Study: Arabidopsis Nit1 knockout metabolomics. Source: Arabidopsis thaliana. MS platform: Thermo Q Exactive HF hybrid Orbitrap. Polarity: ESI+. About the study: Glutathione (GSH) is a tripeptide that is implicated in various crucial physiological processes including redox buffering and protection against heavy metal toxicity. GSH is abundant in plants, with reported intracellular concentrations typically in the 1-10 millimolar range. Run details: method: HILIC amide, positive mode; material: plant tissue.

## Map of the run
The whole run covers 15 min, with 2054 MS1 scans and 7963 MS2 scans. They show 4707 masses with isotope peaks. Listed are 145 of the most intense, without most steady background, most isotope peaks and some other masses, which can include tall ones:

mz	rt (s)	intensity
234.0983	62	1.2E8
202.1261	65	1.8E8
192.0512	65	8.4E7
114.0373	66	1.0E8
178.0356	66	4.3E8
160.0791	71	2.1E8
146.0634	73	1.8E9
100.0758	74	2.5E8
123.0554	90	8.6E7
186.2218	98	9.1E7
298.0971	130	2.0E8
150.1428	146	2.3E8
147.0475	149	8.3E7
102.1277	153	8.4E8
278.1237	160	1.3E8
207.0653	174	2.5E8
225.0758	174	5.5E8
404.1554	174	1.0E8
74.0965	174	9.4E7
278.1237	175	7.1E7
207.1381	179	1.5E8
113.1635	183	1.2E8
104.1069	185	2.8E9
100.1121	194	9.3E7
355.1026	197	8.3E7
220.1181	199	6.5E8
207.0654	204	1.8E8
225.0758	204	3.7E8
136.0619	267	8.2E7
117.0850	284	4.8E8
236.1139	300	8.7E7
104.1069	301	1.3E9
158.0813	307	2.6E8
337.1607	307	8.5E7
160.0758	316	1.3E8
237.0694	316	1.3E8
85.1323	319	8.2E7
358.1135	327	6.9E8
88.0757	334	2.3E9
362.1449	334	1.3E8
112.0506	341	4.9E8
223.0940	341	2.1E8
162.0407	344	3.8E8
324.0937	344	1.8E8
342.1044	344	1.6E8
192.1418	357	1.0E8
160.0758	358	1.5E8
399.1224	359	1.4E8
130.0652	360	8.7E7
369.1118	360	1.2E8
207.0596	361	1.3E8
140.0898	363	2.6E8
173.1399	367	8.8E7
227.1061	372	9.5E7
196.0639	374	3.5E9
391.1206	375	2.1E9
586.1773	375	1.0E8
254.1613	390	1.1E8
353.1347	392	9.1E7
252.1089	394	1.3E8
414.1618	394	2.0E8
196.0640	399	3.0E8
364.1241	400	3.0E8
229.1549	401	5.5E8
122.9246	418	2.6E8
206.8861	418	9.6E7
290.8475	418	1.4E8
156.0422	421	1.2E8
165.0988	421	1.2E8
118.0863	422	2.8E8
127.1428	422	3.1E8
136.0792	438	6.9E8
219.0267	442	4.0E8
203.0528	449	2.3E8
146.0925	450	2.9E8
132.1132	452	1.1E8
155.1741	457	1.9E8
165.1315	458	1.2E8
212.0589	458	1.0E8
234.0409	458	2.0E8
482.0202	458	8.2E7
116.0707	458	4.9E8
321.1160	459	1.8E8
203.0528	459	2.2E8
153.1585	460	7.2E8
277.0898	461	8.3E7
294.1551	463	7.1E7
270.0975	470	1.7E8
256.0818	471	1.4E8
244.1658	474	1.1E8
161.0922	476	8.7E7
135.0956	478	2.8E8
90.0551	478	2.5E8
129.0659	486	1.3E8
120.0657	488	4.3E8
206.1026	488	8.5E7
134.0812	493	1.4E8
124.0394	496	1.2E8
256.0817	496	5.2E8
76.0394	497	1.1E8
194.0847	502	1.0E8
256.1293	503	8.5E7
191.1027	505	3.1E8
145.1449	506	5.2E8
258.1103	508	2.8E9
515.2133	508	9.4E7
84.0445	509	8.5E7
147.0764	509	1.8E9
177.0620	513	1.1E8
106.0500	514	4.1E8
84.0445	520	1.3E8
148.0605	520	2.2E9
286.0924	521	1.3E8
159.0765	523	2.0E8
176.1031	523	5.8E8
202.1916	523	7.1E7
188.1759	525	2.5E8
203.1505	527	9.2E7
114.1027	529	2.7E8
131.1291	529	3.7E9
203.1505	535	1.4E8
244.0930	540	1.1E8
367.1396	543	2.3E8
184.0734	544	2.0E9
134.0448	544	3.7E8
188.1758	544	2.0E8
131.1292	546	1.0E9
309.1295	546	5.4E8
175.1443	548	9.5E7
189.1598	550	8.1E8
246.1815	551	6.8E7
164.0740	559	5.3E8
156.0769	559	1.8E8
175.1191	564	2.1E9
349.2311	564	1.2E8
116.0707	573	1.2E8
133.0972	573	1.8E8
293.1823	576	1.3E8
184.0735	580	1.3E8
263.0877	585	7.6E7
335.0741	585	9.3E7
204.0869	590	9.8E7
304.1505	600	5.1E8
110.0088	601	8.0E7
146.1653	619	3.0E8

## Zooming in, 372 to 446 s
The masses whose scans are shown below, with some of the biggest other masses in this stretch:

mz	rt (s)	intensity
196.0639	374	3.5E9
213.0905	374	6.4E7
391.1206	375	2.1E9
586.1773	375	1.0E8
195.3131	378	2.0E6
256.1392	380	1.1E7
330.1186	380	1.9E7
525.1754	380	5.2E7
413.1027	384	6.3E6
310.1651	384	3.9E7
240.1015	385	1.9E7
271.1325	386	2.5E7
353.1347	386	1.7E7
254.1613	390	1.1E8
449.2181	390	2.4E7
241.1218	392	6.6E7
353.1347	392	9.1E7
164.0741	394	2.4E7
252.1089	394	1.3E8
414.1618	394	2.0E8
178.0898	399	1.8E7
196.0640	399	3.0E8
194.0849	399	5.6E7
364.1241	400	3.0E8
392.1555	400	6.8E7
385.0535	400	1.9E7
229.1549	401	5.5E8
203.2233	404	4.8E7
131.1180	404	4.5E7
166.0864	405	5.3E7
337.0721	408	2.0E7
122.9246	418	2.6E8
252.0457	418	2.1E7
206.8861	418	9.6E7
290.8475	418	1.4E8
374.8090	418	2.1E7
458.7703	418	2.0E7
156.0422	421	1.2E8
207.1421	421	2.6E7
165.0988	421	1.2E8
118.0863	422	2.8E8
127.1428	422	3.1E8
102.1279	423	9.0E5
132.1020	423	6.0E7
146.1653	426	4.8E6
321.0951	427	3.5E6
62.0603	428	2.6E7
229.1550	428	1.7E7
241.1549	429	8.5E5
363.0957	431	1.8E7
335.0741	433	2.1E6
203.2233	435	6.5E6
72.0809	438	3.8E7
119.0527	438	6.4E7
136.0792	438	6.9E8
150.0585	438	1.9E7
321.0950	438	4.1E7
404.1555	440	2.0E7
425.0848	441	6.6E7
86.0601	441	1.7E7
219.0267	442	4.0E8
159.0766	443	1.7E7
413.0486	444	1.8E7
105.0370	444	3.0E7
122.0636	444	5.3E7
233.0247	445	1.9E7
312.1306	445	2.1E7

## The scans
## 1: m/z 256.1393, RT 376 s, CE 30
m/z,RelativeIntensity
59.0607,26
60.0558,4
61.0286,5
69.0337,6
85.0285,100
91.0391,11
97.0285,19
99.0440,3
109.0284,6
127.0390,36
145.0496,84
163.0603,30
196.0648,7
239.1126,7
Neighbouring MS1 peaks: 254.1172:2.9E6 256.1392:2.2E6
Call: [M+NH4]+ of C9H18O7; a weak lead is 2-Hydroxypropyl beta-D-glucopyranoside, CC(O)COC1OC(CO)C(O)C(O)C1O or something close to it. Estimated probability 0.54. Likely class: Organooxygen compounds.
Chance of each structure for C9H18O7 [M+NH4]+: 2-Hydroxypropyl beta-D-glucopyranoside, CC(O)COC1OC(CO)C(O)C(O)C1O, p=24%; other, p=76%
Peaks: 61.0286 C2H5O2+; 69.0337 C4H5O+; 85.0285 C4H5O2+; 91.0391 C3H7O3+; 97.0285 C5H5O2+; 109.0284 C6H5O2+; 127.0390 C6H7O3+; 145.0496 C6H9O4+; 163.0603 C6H11O5+; 239.1126 C9H19O7+

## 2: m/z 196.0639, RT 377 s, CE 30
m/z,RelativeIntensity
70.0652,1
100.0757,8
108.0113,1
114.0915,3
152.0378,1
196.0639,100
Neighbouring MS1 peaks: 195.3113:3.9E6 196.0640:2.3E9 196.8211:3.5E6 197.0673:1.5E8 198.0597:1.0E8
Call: Neutral formula C6H13NO4S ([M+H]+); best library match MES, SMILES O=S(=O)(O)CCN1CCOCC1. Compound class: Organoheterocyclic compounds / Oxazinanes.
Peaks: 70.0652 C4H8N+; 100.0757 C5H10NO+ methylene-morpholinium; 108.0113 C2H6NO2S+; 114.0915 C6H12NO+ from *CCN1CCOCC1; 152.0378 C4H10NO3S+; 196.0639 precursor

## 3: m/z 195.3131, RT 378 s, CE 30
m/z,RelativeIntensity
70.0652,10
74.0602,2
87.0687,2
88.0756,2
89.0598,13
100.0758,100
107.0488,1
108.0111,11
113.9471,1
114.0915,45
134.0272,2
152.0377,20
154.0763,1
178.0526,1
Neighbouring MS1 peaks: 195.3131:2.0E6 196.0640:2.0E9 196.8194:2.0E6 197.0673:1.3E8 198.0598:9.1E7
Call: Unknown.

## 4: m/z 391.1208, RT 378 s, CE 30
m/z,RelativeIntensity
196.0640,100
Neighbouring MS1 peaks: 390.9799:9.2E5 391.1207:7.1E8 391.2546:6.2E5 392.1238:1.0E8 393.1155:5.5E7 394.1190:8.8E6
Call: Comes out with scan 2, and the two masses fit one molecule, C6H13NO4S, as [M+H]+ there and [2M+H]+ here. Likely MES, O=S(=O)(O)CCN1CCOCC1 (C6H13NO4S, [2M+H]+). Another ion of the same compound would help confirm this. Estimated probability 0.88.
Peaks: 196.0640 C6H14NO4S+

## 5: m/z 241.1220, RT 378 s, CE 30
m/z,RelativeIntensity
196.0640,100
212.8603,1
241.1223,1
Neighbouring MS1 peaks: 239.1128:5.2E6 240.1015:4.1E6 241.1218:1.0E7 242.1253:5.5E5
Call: Ion formula C8H21N2O4S+; adduct and structure open. A better scan would help confirm this. Estimated probability 0.92.
Peaks: 196.0640 C6H14NO4S+; 241.1223 precursor

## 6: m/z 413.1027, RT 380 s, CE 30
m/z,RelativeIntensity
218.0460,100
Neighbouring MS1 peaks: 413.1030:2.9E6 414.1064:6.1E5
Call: [2M+Na]+ of C6H13NO4S; probably MES, O=S(=O)(O)CCN1CCOCC1 or a near isomer. Another ion of the same compound would help confirm this. Estimated probability 0.73.
Peaks: 218.0460 C6H13NNaO4S+

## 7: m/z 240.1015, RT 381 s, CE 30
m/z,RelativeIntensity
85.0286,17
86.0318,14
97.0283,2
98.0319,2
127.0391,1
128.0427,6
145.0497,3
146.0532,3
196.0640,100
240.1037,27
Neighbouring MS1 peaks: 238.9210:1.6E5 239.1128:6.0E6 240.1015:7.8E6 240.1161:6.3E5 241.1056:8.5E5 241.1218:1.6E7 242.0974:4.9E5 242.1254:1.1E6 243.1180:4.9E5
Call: Tentative formulas, best first: C7H18N3O4S+ 0.62. The first would be C7H17N3O4S as [M+H]+. Assuming C7H18N3O4S+: fragments: 196.0640 C6H14NO4S+, 85.0286 C4H5O2+.

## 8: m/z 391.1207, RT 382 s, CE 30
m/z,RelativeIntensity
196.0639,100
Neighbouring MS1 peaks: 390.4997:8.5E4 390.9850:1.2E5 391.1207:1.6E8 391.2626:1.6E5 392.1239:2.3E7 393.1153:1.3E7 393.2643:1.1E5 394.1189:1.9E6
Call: Elutes with scan 2, and together they fit one molecule, C6H13NO4S, as [M+H]+ there and [2M+H]+ here. Likely MES, O=S(=O)(O)CCN1CCOCC1 (C6H13NO4S, [2M+H]+). Another ion of the same compound would help confirm this. Estimated probability 0.86.
Peaks: 196.0639 C6H14NO4S+

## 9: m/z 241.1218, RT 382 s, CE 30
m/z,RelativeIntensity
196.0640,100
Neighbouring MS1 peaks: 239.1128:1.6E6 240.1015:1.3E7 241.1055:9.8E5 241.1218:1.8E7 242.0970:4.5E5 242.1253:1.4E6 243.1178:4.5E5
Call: Ion formula C8H21N2O4S+; adduct and structure open. A better scan would help confirm this. Estimated probability 0.92.
Peaks: 196.0640 C6H14NO4S+

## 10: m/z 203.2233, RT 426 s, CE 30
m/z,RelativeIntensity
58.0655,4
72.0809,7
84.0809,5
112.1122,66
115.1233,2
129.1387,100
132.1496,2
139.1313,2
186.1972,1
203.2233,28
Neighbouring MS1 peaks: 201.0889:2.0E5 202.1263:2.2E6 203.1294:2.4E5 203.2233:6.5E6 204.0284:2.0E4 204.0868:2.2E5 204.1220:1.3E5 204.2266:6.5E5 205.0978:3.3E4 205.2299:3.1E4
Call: Ion C10H27N4+, likely [M+H]+ of C10H26N4; structure open. Estimated probability 0.99. Likely class: Organonitrogen compounds.
Peaks: 58.0655 C3H8N+; 72.0809 C4H10N+; 84.0809 C5H10N+; 129.1387 C7H17N2+; 203.2233 precursor

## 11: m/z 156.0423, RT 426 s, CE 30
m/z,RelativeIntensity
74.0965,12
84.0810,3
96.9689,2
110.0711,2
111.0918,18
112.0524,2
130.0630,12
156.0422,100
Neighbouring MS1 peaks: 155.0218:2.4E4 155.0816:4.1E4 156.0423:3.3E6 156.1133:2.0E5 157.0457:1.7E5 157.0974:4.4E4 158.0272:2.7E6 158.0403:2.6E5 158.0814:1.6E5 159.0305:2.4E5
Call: Not annotated.

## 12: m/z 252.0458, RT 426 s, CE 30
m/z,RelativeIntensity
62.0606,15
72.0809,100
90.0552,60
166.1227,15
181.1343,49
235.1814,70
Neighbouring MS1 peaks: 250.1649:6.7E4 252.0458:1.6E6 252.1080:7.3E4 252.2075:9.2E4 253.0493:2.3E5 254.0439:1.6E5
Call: Not annotated.

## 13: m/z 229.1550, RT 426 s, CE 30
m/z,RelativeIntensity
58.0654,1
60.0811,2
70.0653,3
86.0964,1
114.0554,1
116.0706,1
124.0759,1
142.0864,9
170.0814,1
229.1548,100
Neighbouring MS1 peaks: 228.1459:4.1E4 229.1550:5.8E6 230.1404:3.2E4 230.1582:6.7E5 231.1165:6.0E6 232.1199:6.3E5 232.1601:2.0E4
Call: Likely Tmap, CC(C(=O)N1CCCC1C(=O)[O-])[N+](C)(C)C (C11H21N2O3, [M]+). Estimated probability 0.71. Likely class: Carboxylic acids and derivatives.
Chance of each structure for C11H20N2O3 [M]+: Tmap, CC(C(=O)N1CCCC1C(=O)[O-])[N+](C)(C)C, p=71%; other, p=29%
Peaks: 58.0654 C3H8N+; 60.0811 C3H10N+ protonated trimethylamine; 70.0653 C4H8N+ pyrrolinium (proline/pyrrolidine immonium); 86.0964 C5H12N+; 114.0554 C5H8NO2+; 116.0706 C5H10NO2+; 124.0759 C7H10NO+; 142.0864 C7H12NO2+; 170.0814 C8H12NO3+; 229.1548 precursor

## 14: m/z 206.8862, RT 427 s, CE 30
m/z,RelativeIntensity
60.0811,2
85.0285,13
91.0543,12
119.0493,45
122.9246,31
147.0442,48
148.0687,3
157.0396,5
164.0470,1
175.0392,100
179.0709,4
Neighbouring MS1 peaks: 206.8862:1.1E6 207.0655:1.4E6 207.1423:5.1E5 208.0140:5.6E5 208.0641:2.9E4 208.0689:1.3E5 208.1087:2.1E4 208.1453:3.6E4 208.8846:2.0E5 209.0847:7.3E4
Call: Likely inorganic or metal-containing ion. A better scan would help confirm this. Estimated probability 0.78. The spectrum may be mixed.

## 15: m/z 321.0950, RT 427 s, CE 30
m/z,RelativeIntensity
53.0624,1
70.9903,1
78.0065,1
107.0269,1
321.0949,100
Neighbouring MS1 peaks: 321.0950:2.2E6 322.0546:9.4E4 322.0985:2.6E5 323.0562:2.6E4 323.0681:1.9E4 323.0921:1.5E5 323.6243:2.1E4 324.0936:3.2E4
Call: Ion formula C11H22KO8+; adduct and structure open. Another ion of the same compound would help confirm this.

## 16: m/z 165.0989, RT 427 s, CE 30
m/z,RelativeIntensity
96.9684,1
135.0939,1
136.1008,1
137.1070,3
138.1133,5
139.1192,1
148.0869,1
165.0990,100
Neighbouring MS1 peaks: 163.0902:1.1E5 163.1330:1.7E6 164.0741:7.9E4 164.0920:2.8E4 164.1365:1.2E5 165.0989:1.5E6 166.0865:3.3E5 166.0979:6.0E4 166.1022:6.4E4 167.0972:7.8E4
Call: No annotation.

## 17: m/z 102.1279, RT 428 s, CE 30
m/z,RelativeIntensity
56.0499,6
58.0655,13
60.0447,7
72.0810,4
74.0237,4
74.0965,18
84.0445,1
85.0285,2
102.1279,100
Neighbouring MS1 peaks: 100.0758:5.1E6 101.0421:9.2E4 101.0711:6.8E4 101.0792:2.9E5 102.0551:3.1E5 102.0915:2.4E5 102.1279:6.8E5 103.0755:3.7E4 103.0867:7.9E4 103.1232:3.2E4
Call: Ion C6H16N+, likely [M+H]+ of C6H15N; structure open. Estimated probability 0.89. Likely class: Organonitrogen compounds.
Chance of each structure for C6H15N [M+H]+: Triethylamine, CCN(CC)CC, p=44%; other, p=56%
Peaks: 58.0655 C3H8N+; 72.0810 C4H10N+; 74.0965 C4H12N+; 102.1279 precursor

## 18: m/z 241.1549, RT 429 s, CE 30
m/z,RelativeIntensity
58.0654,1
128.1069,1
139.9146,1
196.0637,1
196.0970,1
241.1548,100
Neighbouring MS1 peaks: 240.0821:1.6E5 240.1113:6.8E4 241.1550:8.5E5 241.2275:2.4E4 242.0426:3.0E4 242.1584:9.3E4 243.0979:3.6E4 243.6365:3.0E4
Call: Tentative composition C12H21N2O3+. Estimated probability 0.82.
Peaks: 58.0654 C3H8N+; 128.1069 C7H14NO+; 196.0970 C10H14NO3+; 241.1548 precursor

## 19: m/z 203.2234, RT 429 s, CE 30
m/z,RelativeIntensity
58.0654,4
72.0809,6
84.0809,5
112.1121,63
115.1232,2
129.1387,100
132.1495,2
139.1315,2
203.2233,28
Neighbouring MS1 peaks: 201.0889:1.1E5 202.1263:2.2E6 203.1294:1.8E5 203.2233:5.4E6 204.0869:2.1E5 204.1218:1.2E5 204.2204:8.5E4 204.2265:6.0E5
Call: Ion C10H27N4+, likely [M+H]+ of C10H26N4; structure open. Estimated probability 1.00. Likely class: Organonitrogen compounds.
Peaks: 58.0654 C3H8N+; 72.0809 C4H10N+; 84.0809 C5H10N+; 129.1387 C7H17N2+; 203.2233 precursor

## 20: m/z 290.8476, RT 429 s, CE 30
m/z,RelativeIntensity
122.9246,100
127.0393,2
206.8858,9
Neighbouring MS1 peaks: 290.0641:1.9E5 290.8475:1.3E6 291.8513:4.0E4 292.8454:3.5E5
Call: Likely inorganic or metal-containing ion. A better scan would help confirm this. Estimated probability 0.78.

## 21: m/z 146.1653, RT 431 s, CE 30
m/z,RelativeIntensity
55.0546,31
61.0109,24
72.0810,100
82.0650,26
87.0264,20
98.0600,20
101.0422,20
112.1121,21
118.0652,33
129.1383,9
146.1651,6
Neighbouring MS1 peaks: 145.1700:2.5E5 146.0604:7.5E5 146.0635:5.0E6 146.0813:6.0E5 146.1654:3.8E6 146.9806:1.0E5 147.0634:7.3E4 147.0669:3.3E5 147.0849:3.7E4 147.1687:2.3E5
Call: [M+H]+ of C7H19N3; probably spermidine, NCCCCNCCCN or a near isomer. The spectrum may be mixed.

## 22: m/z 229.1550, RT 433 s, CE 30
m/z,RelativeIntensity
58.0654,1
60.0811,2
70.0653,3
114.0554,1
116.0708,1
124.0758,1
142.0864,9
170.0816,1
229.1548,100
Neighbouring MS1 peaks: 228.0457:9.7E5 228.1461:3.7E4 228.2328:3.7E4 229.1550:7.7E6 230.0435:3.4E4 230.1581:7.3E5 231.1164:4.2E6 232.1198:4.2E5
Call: Likely Tmap, CC(C(=O)N1CCCC1C(=O)[O-])[N+](C)(C)C (C11H21N2O3, [M]+). Estimated probability 0.71. Likely class: Carboxylic acids and derivatives.
Chance of each structure for C11H20N2O3 [M]+: Tmap, CC(C(=O)N1CCCC1C(=O)[O-])[N+](C)(C)C, p=71%; other, p=29%
Peaks: 58.0654 C3H8N+; 60.0811 C3H10N+ protonated trimethylamine; 70.0653 C4H8N+ pyrrolinium (proline/pyrrolidine immonium); 114.0554 C5H8NO2+; 116.0708 C5H10NO2+; 124.0758 C7H10NO+; 142.0864 C7H12NO2+; 170.0816 C8H12NO3+; 229.1548 precursor

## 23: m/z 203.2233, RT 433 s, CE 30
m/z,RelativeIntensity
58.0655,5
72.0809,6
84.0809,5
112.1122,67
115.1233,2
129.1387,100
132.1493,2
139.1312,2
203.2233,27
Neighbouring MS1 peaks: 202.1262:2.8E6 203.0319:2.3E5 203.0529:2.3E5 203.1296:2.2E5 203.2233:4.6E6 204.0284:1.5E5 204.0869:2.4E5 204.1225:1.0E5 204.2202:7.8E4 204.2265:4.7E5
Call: Ion C10H27N4+, likely [M+H]+ of C10H26N4; structure open. Estimated probability 1.00. Likely class: Organonitrogen compounds.
Peaks: 58.0655 C3H8N+; 72.0809 C4H10N+; 84.0809 C5H10N+; 129.1387 C7H17N2+; 203.2233 precursor

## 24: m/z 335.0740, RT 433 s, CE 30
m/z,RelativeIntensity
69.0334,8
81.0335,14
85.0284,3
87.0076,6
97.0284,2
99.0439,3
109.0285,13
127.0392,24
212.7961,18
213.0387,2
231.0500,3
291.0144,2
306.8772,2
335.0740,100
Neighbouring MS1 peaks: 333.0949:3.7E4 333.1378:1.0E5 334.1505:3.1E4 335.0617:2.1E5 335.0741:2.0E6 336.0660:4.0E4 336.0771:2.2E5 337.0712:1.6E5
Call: Fragments with one fitting formula: 127.0392 C6H7O3+, 109.0285 C6H5O2+, 99.0439 C5H7O2+, 97.0284 C5H5O2+, 87.0076 C3H3O3+, 85.0284 C4H5O2+, 81.0335 C5H5O+, 69.0334 C4H5O+.

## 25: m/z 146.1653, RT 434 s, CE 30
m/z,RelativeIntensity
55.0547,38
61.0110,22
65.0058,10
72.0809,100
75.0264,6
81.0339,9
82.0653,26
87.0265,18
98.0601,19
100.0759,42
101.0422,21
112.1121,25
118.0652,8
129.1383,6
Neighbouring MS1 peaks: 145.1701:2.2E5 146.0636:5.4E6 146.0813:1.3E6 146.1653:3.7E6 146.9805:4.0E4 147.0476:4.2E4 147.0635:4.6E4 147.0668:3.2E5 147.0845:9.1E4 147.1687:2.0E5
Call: [M+H]+ of C7H19N3; probably spermidine, NCCCCNCCCN or a near isomer. The spectrum may be mixed.

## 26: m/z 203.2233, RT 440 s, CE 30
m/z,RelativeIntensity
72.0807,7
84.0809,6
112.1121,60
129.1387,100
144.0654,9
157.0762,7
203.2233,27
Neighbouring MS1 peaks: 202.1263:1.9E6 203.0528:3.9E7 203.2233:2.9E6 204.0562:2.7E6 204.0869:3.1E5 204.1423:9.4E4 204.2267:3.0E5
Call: Ion C10H27N4+, likely [M+H]+ of C10H26N4; structure open. Estimated probability 0.98. Likely class: Organonitrogen compounds. The spectrum may be mixed.
Peaks: 72.0807 C4H10N+; 84.0809 C5H10N+; 129.1387 C7H17N2+; 203.2233 precursor

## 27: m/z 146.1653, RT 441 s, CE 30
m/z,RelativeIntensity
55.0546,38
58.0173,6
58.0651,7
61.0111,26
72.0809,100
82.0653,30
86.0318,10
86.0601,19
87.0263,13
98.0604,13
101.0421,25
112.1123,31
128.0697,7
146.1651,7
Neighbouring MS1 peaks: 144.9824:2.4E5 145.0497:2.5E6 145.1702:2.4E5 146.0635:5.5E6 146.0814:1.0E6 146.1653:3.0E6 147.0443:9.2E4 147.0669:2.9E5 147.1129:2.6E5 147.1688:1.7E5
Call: [M+H]+ of C7H19N3; probably spermidine, NCCCCNCCCN or a near isomer. The spectrum may be mixed.

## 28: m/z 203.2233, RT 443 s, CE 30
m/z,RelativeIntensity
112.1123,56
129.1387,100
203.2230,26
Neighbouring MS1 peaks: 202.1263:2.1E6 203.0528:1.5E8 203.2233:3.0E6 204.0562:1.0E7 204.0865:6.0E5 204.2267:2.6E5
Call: Likely Spermine, NCCCNCCCCNCCCN (C10H26N4, [M+H]+). Estimated probability 0.80. Likely class: Organonitrogen compounds. The spectrum may be mixed.
Chance of each structure for C10H26N4 [M+H]+: Spermine, NCCCNCCCCNCCCN, p=80%; other, p=20%
Peaks: 129.1387 C7H17N2+ from *CCCCNCCCN; 203.2230 precursor

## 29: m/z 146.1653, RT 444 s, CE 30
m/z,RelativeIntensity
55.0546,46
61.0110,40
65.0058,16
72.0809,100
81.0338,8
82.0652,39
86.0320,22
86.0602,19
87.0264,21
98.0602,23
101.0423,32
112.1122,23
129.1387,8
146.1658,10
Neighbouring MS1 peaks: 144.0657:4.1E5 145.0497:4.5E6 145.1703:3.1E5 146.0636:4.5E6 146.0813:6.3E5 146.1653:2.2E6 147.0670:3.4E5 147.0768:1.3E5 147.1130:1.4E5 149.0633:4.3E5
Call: [M+H]+ of C7H19N3; probably spermidine, NCCCCNCCCN or a near isomer. The spectrum may be mixed.

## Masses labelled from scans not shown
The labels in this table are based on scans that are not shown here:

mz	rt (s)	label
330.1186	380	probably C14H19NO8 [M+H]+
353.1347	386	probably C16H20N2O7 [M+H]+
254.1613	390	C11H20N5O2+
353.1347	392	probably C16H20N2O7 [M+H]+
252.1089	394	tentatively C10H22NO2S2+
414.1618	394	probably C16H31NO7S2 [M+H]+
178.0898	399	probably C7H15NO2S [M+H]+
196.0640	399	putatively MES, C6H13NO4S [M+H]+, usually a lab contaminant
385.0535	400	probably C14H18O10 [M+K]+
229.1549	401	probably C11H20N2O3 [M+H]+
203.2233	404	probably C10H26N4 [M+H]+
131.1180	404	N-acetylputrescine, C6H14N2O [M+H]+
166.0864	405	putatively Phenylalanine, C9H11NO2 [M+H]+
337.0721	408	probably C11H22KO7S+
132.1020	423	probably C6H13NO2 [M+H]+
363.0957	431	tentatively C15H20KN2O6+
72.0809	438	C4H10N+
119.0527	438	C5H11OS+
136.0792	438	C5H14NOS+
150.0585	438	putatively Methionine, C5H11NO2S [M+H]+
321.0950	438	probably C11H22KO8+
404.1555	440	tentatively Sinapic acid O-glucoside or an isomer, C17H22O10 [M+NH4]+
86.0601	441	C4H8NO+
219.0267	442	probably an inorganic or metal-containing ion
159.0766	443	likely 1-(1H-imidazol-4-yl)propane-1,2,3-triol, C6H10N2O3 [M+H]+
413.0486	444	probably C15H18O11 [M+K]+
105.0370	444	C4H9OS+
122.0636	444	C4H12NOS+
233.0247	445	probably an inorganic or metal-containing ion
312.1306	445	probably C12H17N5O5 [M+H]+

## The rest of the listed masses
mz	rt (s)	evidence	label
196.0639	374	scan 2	putatively MES, C6H13NO4S [M+H]+, usually a lab contaminant
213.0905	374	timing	probably [M+NH4]+ of the molecule that gives 196.0639 (putatively MES), usually a lab contaminant
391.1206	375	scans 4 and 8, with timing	probably [2M+H]+ of the molecule that gives 196.0639 (putatively MES), usually a lab contaminant
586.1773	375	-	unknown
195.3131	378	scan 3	unknown
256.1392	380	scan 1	tentatively 2-Hydroxypropyl beta-D-glucopyranoside or an isomer, C9H18O7 [M+NH4]+
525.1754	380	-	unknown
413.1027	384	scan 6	likely MES or an isomer, C6H13NO4S [2M+Na]+, usually a lab contaminant
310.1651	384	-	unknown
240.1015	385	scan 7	unknown
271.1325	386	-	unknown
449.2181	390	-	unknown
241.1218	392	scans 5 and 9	probably C8H21N2O4S+
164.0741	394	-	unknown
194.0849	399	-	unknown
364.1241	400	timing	probably [M+NH4]+ of the molecule that gives 385.0535 (C14H18O10)
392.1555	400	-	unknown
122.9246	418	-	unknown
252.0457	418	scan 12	unknown
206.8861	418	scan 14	probably an inorganic or metal-containing ion
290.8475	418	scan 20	probably an inorganic or metal-containing ion
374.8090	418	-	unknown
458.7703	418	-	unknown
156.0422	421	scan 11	unknown
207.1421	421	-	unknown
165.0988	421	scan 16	unknown
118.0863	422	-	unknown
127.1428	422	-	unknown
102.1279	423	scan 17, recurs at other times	probably C6H15N [M+H]+ (perhaps background, or a peak's tail)
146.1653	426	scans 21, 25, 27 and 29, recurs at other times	likely spermidine or an isomer, C7H19N3 [M+H]+ (the spectrum may be mixed) (perhaps background, or a peak's tail)
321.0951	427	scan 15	probably C11H22KO8+
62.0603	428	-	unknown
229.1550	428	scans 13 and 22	likely Tmap, C11H21N2O3 [M]+
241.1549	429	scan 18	tentatively C12H21N2O3+
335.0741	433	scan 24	unknown
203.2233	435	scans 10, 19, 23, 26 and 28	likely Spermine, C10H26N4 [M+H]+ (the spectrum may be mixed)
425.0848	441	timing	probably [M+K]+ of the molecule that gives 404.1555 (tentatively Sinapic acid O-glucoside or an isomer)

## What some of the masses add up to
- At 374 s, 3 masses probably come from one molecule, putatively MES (C6H13NO4S), usually a lab contaminant: 196.0639 [M+H]+, 213.0905 [M+NH4]+ and 391.1206 [2M+H]+.
- At 400 s, 2 masses probably come from one molecule, C14H18O10: 385.0535 [M+K]+ and 364.1241 [M+NH4]+.
- At 440 s, 2 masses probably come from one molecule, tentatively Sinapic acid O-glucoside or an isomer (C17H22O10): 404.1555 [M+NH4]+ and 425.0848 [M+K]+.